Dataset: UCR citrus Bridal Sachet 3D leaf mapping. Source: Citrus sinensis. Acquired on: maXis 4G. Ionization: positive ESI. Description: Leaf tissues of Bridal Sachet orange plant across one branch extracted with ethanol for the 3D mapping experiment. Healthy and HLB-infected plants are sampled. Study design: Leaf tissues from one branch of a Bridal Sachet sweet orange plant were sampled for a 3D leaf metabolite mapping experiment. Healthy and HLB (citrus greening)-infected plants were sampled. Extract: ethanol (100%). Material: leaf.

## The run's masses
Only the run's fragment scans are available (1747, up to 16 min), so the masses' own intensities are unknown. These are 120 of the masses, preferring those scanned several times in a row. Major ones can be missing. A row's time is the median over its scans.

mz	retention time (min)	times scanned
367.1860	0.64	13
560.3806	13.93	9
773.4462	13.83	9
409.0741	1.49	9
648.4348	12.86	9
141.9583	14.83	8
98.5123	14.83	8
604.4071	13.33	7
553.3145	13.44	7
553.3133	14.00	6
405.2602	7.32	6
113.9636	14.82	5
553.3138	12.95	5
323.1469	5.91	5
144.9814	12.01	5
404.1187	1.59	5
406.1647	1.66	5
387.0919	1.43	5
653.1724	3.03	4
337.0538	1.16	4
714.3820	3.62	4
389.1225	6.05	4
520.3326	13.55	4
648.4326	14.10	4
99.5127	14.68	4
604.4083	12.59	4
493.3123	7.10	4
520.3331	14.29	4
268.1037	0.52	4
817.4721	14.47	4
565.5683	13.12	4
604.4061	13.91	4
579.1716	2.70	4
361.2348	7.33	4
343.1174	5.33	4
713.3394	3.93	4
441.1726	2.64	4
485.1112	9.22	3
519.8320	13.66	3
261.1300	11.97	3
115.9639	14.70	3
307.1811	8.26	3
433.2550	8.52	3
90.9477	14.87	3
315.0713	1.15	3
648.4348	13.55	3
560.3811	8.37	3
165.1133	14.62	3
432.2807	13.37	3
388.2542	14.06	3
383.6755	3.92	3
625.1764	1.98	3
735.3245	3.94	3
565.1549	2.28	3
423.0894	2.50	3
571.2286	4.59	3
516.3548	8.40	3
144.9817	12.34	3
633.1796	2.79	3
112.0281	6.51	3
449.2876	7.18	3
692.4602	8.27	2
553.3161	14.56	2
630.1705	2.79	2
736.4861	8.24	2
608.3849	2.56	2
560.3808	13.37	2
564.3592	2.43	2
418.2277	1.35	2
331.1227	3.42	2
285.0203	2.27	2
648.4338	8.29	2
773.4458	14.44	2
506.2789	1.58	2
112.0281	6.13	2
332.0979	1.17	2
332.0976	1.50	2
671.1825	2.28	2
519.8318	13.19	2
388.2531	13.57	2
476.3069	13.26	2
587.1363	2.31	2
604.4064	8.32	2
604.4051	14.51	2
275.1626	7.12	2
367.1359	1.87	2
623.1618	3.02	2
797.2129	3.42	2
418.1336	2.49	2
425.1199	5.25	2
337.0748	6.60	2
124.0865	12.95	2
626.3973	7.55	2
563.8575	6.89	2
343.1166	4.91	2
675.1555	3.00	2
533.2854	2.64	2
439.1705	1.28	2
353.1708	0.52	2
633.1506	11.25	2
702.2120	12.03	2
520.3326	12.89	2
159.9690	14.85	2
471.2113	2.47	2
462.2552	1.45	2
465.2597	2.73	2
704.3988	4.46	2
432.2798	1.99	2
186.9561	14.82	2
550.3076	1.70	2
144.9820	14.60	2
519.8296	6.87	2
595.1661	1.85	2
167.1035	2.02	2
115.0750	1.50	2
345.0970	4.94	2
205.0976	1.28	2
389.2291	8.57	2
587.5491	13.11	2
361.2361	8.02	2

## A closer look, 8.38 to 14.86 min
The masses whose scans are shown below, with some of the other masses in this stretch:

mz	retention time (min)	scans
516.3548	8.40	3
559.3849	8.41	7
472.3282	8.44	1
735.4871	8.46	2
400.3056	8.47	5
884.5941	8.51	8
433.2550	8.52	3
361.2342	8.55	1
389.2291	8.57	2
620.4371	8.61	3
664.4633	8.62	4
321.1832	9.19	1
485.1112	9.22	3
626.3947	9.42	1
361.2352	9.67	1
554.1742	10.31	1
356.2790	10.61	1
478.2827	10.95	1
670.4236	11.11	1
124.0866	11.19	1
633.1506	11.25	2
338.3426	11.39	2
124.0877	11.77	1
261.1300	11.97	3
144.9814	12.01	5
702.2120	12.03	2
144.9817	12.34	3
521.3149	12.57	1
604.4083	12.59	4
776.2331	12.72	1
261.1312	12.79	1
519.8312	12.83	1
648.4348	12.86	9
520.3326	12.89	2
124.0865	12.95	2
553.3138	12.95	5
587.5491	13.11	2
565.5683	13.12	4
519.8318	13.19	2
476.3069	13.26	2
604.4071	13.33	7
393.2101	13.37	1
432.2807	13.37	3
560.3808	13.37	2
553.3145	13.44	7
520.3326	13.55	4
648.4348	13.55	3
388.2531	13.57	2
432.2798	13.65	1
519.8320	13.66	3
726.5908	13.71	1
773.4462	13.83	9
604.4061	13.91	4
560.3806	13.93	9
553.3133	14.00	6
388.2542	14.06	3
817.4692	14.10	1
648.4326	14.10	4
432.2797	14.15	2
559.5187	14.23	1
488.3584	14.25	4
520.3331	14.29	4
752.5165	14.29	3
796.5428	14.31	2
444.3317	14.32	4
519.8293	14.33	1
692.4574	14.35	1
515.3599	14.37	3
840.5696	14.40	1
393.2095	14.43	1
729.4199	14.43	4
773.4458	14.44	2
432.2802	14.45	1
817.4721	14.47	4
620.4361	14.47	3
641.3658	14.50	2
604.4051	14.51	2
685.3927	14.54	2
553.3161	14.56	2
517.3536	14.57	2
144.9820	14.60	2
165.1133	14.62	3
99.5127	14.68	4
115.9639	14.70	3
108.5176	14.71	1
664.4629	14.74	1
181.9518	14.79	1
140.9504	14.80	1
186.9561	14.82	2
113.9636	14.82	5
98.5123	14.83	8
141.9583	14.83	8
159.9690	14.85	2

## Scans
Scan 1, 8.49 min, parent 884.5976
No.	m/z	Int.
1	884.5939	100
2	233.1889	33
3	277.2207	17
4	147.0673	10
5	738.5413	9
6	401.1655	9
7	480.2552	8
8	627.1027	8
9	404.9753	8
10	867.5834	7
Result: Losses from the precursor: C6H10O4 to 738.5413.

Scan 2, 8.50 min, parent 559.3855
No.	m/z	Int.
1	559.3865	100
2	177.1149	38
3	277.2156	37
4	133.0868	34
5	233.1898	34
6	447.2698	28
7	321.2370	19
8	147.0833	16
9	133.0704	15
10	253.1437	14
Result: Ion formula probably C30H55O9+. This scan alone may not settle the call.

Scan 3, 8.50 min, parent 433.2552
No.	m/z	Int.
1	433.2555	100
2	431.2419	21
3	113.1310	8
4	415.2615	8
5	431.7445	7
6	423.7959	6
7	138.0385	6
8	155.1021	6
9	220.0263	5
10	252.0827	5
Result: Composition C23H38NaO6+; not identified further. This ion alone may not settle the call.

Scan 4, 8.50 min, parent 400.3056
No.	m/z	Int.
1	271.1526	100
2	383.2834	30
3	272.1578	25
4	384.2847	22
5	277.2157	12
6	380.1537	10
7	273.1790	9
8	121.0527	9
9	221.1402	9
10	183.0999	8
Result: Composition C22H42NO5+; not identified further. This scan alone may not settle the call. Confidence 0.95.
Peak formulas, by exact mass:
  m/z 183.0999 C10H15O3+
  m/z 271.1526 C14H23O5+

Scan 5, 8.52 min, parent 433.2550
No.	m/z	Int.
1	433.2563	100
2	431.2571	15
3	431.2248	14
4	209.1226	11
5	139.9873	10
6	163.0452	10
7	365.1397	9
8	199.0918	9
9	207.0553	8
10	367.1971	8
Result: Composition C23H38NaO6+; not identified further. This ion alone may not settle the call.

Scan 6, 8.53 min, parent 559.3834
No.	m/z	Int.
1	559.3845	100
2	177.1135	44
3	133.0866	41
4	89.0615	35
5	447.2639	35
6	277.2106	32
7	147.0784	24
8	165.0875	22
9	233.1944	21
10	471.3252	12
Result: Ion formula probably C30H55O9+. This scan alone may not settle the call.

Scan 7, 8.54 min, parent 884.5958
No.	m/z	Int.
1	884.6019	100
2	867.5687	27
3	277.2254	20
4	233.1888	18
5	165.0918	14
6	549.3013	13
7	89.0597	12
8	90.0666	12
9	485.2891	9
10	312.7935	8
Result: Losses from the precursor: NH3 to 867.5687. Low-mass fragments fit 89.0597 C4H9O2+.

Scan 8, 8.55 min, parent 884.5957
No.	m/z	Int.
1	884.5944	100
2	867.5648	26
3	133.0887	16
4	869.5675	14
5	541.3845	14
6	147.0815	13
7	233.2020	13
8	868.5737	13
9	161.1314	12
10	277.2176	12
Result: Losses from the precursor: NH3 to 867.5648.

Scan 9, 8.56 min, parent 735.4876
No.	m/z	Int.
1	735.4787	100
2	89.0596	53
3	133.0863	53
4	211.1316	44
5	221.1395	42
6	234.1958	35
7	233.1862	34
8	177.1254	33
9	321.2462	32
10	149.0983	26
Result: Ion formula probably C38H71O13+. Some main peaks are unassigned, so the spectrum may be mixed.

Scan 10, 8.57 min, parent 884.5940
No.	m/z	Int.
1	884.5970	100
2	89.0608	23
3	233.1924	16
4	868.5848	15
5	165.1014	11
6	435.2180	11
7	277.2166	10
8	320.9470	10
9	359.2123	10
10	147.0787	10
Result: Low-mass fragments fit 89.0608 C4H9O2+.

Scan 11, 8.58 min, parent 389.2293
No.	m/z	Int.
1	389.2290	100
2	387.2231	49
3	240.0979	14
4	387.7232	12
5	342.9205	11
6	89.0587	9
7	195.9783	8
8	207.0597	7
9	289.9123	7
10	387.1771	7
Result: Low-mass fragments fit 89.0587 C4H9O2+.

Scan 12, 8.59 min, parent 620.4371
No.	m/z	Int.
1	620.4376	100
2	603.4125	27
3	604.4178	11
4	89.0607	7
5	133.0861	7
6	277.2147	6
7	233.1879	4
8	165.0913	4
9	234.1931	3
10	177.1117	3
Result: [M+NH4]+ of C32H58O10; best candidate, uncertain: Igepal CA, CC(C)(C)CC(C)(C)c1ccc(OCCOCCOCCOCCOCCOCCOCCOCCOCCO)cc1. Confidence 0.58. Likely class: Benzene and substituted derivatives.
Candidates for C32H58O10 [M+NH4]+, with the chance of each:
  Igepal CA, CC(C)(C)CC(C)(C)c1ccc(OCCOCCOCCOCCOCCOCCOCCOCCOCCO)cc1 0.58
  CCCCCCCCc1ccc(OCCOCCOCCOCCOCCOCCOCCOCCOCCO)cc1 0.13
  none of these 0.29
Peak formulas, by exact mass:
  m/z 89.0607 C4H9O2+
  m/z 165.0913 C10H13O2+
  m/z 177.1117 C8H17O4+
  m/z 277.2147 C18H29O2+
  m/z 603.4125 C32H59O10+ (loss of NH3)
  m/z 620.4376 precursor

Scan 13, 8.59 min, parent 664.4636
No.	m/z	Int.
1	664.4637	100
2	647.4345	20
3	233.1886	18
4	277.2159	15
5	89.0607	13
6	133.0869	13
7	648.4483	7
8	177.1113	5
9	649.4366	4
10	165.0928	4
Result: [M+NH4]+ of C34H62O11; best candidate, uncertain: Oxtoxynol-10, CC(C)(C)CC(C)(C)c1ccc(OCCOCCOCCOCCOCCOCCOCCOCCOCCOCCO)cc1. Confidence 0.58.
Candidates for C34H62O11 [M+NH4]+, with the chance of each:
  Oxtoxynol-10, CC(C)(C)CC(C)(C)c1ccc(OCCOCCOCCOCCOCCOCCOCCOCCOCCOCCO)cc1 0.58
  CCCCCCCCc1ccc(OCCOCCOCCOCCOCCOCCOCCOCCOCCOCCO)cc1 0.10
  CCCCCC(C)(C)c1ccc(OCCOCCOCCOCCOCCOCCOCCOCCOCCOCCO)cc1 0.04
  none of these 0.28
Peak formulas, by exact mass:
  m/z 89.0607 C4H9O2+
  m/z 177.1113 C8H17O4+
  m/z 277.2159 C18H29O2+
  m/z 647.4345 C34H63O11+ (loss of NH3)
  m/z 664.4637 precursor

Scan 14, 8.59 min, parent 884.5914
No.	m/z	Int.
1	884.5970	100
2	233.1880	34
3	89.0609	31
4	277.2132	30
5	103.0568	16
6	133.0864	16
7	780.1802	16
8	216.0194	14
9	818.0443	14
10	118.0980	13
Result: Low-mass fragments fit 118.0980 C4H12N3O+, 89.0609 C4H9O2+.

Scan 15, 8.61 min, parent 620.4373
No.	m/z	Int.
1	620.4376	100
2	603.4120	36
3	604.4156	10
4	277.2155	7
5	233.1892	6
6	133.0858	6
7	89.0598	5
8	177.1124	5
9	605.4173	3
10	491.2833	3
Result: [M+NH4]+ of C32H58O10; best candidate, uncertain: Igepal CA, CC(C)(C)CC(C)(C)c1ccc(OCCOCCOCCOCCOCCOCCOCCOCCOCCO)cc1. Confidence 0.58. Likely class: Benzene and substituted derivatives.
Candidates for C32H58O10 [M+NH4]+, with the chance of each:
  Igepal CA, CC(C)(C)CC(C)(C)c1ccc(OCCOCCOCCOCCOCCOCCOCCOCCOCCO)cc1 0.58
  CCCCCCCCc1ccc(OCCOCCOCCOCCOCCOCCOCCOCCOCCO)cc1 0.13
  none of these 0.29
Peak formulas, by exact mass:
  m/z 89.0598 C4H9O2+
  m/z 177.1124 C8H17O4+
  m/z 277.2155 C18H29O2+
  m/z 491.2833 C24H43O10+
  m/z 603.4120 C32H59O10+ (loss of NH3)
  m/z 620.4376 precursor

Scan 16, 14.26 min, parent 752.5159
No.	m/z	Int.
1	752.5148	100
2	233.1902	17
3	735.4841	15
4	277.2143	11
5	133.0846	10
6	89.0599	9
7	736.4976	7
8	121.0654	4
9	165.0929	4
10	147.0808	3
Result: Tentatively CC(C)(C)CC(C)(C)c1ccc(OCCOCCOCCOCCOCCOCCOCCOCCOCCOCCOCCOCCO)cc1 or a related isomer (C38H70O13, [M+NH4]+). Confidence 0.52.
Candidates for C38H70O13 [M+NH4]+, with the chance of each:
  CC(C)(C)CC(C)(C)c1ccc(OCCOCCOCCOCCOCCOCCOCCOCCOCCOCCOCCOCCO)cc1 0.47
  CCCCCCCCc1ccc(OCCOCCOCCOCCOCCOCCOCCOCCOCCOCCOCCOCCO)cc1 0.12
  none of these 0.41
Peak formulas, by exact mass:
  m/z 89.0599 C4H9O2+
  m/z 121.0654 C8H9O+
  m/z 147.0808 C10H11O+
  m/z 277.2143 C18H29O2+
  m/z 735.4841 C38H71O13+ (loss of NH3)

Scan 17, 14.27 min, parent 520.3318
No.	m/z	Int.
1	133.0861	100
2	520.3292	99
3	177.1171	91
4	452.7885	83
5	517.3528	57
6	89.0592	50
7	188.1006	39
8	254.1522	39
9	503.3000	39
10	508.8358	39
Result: Ion formula probably C22H50NO12+. Some main peaks are unassigned, so the spectrum may be mixed.

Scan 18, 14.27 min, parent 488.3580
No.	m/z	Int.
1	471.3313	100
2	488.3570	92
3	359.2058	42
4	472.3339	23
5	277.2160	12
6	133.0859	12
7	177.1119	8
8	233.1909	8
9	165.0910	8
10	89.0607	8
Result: Likely CC(C)(C)CC(C)(C)c1ccc(OCCOCCOCCOCCOCCOCCO)cc1 (C26H46O7, [M+NH4]+). Confidence 0.77.
Candidates for C26H46O7 [M+NH4]+, with the chance of each:
  CC(C)(C)CC(C)(C)c1ccc(OCCOCCOCCOCCOCCOCCO)cc1 0.77
  none of these 0.23
Peak formulas, by exact mass:
  m/z 165.0910 C10H13O2+
  m/z 359.2058 C18H31O7+
  m/z 471.3313 C26H47O7+ (loss of NH3)
  m/z 488.3570 precursor

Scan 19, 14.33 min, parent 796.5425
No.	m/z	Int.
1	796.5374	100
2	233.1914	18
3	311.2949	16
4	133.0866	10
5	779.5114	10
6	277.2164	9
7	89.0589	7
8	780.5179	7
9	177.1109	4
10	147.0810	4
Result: Ion formula probably C40H78NO14+. Confidence 0.74.
Peak formulas, by exact mass:
  m/z 89.0589 C4H9O2+
  m/z 147.0810 C10H11O+
  m/z 177.1109 C8H17O4+
  m/z 277.2164 C18H29O2+
  m/z 311.2949 C20H39O2+
  m/z 779.5114 C40H75O14+ (loss of NH3)
  m/z 796.5374 precursor

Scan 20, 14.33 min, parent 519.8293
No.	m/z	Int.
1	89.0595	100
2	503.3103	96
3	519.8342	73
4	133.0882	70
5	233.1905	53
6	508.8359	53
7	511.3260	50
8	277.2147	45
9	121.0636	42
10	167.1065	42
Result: Low-mass fragments fit 89.0595 C4H9O2+.

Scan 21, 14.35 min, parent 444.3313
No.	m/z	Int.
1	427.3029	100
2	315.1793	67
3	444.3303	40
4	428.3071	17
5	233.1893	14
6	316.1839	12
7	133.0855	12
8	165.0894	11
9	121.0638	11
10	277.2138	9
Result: Likely CC(C)(C)CC(C)(C)c1ccc(OCCOCCOCCOCCOCCO)cc1 (C24H42O6, [M+NH4]+). Confidence 0.75. Likely class: Benzene and substituted derivatives.
Candidates for C24H42O6 [M+NH4]+, with the chance of each:
  CC(C)(C)CC(C)(C)c1ccc(OCCOCCOCCOCCOCCO)cc1 0.75
  CCCCCC(C)(C)c1ccc(OCCOCCOCCOCCOCCO)cc1 0.05
  none of these 0.20
Peak formulas, by exact mass:
  m/z 121.0638 C8H9O+
  m/z 165.0894 C10H13O2+
  m/z 315.1793 C16H27O6+
  m/z 427.3029 C24H43O6+ (loss of NH3)
  m/z 444.3303 precursor

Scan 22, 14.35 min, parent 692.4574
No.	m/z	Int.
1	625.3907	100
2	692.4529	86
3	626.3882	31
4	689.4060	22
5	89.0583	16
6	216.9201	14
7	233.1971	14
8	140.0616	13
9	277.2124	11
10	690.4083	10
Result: Ion formula probably C35H66NO12+. This spectrum alone may not be enough to confirm it. Confidence 0.62.
Peak formulas, by exact mass:
  m/z 89.0583 C4H9O2+
  m/z 625.3907 C34H57O10+
  m/z 626.3882 C33H56NO10+
  m/z 692.4529 precursor

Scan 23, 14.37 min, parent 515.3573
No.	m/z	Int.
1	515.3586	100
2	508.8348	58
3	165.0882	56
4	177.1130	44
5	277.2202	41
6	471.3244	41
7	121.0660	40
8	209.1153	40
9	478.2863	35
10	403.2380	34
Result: Ion formula probably C28H51O8+. This scan alone may not settle the call. Some main peaks are unassigned, so the spectrum may be mixed.

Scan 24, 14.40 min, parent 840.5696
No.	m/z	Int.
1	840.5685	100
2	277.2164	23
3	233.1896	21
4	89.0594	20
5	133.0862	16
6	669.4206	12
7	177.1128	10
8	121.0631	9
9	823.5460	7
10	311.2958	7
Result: Composition C42H82NO15+; not identified further. This scan alone may not settle the call. Confidence 0.92.
Peak formulas, by exact mass:
  m/z 89.0594 C4H9O2+
  m/z 121.0631 C8H9O+
  m/z 177.1128 C8H17O4+
  m/z 277.2164 C18H29O2+
  m/z 311.2958 C20H39O2+
  m/z 823.5460 C42H79O15+ (loss of NH3)
  m/z 840.5685 precursor

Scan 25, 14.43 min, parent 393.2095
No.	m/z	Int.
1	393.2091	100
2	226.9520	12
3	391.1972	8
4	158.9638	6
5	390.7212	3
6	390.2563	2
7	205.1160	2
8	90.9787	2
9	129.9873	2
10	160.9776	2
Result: Composition C16H34NaO9+; not identified further. This ion alone may not settle the call.

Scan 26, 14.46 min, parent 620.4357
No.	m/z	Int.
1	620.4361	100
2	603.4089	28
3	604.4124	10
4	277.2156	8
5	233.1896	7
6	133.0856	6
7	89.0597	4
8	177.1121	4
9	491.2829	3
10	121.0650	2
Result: [M+NH4]+ of C32H58O10; best candidate, uncertain: Igepal CA, CC(C)(C)CC(C)(C)c1ccc(OCCOCCOCCOCCOCCOCCOCCOCCOCCO)cc1. Confidence 0.60.
Candidates for C32H58O10 [M+NH4]+, with the chance of each:
  Igepal CA, CC(C)(C)CC(C)(C)c1ccc(OCCOCCOCCOCCOCCOCCOCCOCCOCCO)cc1 0.60
  CCCCCCCCc1ccc(OCCOCCOCCOCCOCCOCCOCCOCCOCCO)cc1 0.13
  none of these 0.27
Peak formulas, by exact mass:
  m/z 89.0597 C4H9O2+
  m/z 121.0650 C8H9O+
  m/z 177.1121 C8H17O4+
  m/z 277.2156 C18H29O2+
  m/z 491.2829 C24H43O10+
  m/z 603.4089 C32H59O10+ (loss of NH3)
  m/z 620.4361 precursor

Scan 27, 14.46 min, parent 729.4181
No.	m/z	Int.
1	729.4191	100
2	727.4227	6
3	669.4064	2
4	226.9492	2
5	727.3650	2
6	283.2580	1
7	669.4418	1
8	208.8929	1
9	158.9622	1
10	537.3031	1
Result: Ion formula probably C39H62NaO11+. This scan alone may not settle the call.

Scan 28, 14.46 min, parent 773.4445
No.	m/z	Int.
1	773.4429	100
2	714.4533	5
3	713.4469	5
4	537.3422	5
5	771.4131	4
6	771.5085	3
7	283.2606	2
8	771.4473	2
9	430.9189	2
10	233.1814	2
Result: Ion formula probably C41H66NaO12+. This scan alone may not settle the call.

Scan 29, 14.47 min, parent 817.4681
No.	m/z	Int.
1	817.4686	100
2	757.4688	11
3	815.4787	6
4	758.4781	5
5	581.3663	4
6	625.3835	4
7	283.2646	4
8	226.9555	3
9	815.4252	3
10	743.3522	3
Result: Ion formula probably C40H74KO14+. This ion alone may not settle the call.

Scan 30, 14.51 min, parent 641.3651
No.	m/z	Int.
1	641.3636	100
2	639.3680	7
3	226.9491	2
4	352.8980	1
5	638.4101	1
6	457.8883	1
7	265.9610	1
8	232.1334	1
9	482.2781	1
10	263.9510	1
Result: Composition C32H58KO10+; not identified further. This ion alone may not settle the call.

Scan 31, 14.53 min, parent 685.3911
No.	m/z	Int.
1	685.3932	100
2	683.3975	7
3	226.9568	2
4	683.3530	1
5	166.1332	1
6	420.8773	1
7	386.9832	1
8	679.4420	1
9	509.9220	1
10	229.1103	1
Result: Composition C34H62KO11+; not identified further. This ion alone may not settle the call.

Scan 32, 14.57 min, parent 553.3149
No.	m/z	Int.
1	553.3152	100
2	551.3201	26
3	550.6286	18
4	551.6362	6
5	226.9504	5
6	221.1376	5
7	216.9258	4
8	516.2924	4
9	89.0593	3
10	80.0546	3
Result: Ion formula probably C28H50KO8+. This ion alone may not settle the call.

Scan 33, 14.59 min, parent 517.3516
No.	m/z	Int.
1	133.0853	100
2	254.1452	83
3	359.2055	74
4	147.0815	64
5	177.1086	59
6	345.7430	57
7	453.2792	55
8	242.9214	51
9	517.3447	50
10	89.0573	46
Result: Ion formula probably C28H51O8+. What was isolated is the M+2 isotope of that ion.

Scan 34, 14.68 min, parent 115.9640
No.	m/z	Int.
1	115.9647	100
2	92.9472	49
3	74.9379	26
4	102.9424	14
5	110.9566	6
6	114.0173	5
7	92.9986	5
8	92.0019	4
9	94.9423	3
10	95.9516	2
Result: Likely inorganic or metal-containing ion. Confidence 0.80.

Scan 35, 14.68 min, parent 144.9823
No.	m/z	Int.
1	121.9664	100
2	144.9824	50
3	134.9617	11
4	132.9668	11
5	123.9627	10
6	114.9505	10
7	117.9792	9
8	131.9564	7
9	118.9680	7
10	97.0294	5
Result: Likely inorganic or metal-containing ion. Confidence 0.80.

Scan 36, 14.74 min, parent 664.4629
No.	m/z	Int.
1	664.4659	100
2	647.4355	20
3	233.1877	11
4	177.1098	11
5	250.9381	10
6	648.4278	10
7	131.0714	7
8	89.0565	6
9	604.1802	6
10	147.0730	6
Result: Ion formula probably C34H66NO11+. This scan alone may not settle the call.

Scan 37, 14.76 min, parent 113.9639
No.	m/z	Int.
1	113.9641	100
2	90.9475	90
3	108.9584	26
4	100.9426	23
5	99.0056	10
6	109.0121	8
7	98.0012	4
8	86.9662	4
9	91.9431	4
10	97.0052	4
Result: Likely inorganic or metal-containing ion. Confidence 0.80.

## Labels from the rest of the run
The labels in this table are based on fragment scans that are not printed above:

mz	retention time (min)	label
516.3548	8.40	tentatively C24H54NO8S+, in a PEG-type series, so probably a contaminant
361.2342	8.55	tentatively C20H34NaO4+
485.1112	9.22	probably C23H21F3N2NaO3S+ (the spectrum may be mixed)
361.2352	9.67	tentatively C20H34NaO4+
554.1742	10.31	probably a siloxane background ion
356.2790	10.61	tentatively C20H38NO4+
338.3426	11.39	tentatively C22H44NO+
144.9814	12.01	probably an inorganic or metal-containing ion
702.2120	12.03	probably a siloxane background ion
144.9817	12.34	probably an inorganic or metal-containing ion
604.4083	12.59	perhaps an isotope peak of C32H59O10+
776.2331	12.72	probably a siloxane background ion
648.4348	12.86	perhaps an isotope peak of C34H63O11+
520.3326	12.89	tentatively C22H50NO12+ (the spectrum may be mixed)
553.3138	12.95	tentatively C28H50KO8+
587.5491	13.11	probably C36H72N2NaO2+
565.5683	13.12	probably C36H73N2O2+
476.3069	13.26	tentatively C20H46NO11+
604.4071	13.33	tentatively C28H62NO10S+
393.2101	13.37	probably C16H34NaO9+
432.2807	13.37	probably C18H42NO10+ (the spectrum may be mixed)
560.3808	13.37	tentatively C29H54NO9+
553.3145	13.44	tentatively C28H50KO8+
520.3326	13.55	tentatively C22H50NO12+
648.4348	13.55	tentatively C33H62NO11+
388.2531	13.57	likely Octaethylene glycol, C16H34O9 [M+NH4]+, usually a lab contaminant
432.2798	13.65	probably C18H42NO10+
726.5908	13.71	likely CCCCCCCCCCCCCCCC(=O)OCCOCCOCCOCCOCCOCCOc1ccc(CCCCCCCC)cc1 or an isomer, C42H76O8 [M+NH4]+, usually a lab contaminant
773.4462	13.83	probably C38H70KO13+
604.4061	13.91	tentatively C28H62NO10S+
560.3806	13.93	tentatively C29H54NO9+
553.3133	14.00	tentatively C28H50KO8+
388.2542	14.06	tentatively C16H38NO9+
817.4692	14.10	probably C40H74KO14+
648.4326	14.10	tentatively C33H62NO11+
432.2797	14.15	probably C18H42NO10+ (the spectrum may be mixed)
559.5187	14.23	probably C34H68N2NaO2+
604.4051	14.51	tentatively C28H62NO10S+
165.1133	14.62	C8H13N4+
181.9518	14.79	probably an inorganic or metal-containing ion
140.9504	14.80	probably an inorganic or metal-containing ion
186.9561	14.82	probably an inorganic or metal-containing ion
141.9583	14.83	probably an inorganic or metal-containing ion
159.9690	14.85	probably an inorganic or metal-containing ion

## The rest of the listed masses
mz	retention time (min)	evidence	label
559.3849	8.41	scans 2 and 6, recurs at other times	tentatively C30H55O9+ (perhaps background, or a peak's tail)
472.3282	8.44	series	probably an ethoxylated polymer, one of a series 44.026 Da apart in neutral mass
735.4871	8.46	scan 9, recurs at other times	tentatively C38H71O13+ (the spectrum may be mixed) (perhaps background, or a peak's tail)
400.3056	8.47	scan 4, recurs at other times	probably C22H42NO5+ (perhaps background, or a peak's tail)
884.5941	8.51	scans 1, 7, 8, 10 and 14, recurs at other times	unknown (perhaps background, or a peak's tail)
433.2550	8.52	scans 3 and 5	probably C23H38NaO6+
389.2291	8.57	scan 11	unknown
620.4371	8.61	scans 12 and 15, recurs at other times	tentatively Igepal CA, C32H58O10 [M+NH4]+, usually a lab contaminant (perhaps background, or a peak's tail)
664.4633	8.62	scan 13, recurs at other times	tentatively Oxtoxynol-10, C34H62O11 [M+NH4]+, usually a lab contaminant (perhaps background, or a peak's tail)
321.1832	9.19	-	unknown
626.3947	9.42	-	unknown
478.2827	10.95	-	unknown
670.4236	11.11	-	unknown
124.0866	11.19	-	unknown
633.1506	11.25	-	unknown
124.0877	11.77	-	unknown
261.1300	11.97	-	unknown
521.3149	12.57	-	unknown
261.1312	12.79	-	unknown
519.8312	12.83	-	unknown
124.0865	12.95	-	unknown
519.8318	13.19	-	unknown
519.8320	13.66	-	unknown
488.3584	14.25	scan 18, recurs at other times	likely CC(C)(C)CC(C)(C)c1ccc(OCCOCCOCCOCCOCCOCCO)cc1, C26H46O7 [M+NH4]+, usually a lab contaminant (perhaps background, or a peak's tail)
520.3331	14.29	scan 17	tentatively C22H50NO12+ (the spectrum may be mixed)
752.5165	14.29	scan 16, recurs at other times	tentatively CC(C)(C)CC(C)(C)c1ccc(OCCOCCOCCOCCOCCOCCOCCOCCOCCOCCOCCOCCO)cc1 or an isomer, C38H70O13 [M+NH4]+, usually a lab contaminant (perhaps background, or a peak's tail)
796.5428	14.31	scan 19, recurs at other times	tentatively C40H78NO14+ (perhaps background, or a peak's tail)
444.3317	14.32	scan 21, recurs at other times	likely CC(C)(C)CC(C)(C)c1ccc(OCCOCCOCCOCCOCCO)cc1, C24H42O6 [M+NH4]+, usually a lab contaminant (perhaps background, or a peak's tail)
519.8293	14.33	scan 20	unknown
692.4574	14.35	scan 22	tentatively C35H66NO12+
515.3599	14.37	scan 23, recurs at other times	tentatively C28H51O8+ (the spectrum may be mixed) (perhaps background, or a peak's tail)
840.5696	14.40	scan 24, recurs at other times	probably C42H82NO15+ (perhaps background, or a peak's tail)
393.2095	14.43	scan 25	probably C16H34NaO9+
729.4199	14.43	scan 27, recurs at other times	tentatively C39H62NaO11+ (perhaps background, or a peak's tail)
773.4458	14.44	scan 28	tentatively C41H66NaO12+
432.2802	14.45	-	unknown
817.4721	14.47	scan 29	tentatively C40H74KO14+
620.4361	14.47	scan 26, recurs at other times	tentatively Igepal CA, C32H58O10 [M+NH4]+, usually a lab contaminant (perhaps background, or a peak's tail)
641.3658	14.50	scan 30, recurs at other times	probably C32H58KO10+ (perhaps background, or a peak's tail)
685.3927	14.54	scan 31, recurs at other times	probably C34H62KO11+ (perhaps background, or a peak's tail)
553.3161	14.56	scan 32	tentatively C28H50KO8+
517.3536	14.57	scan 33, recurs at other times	perhaps an isotope peak of C28H51O8+ (perhaps background, or a peak's tail)
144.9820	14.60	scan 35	probably an inorganic or metal-containing ion
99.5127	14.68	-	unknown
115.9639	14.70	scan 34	probably an inorganic or metal-containing ion
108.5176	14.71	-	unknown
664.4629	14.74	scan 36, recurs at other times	tentatively C34H66NO11+ (perhaps background, or a peak's tail)
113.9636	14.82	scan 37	probably an inorganic or metal-containing ion
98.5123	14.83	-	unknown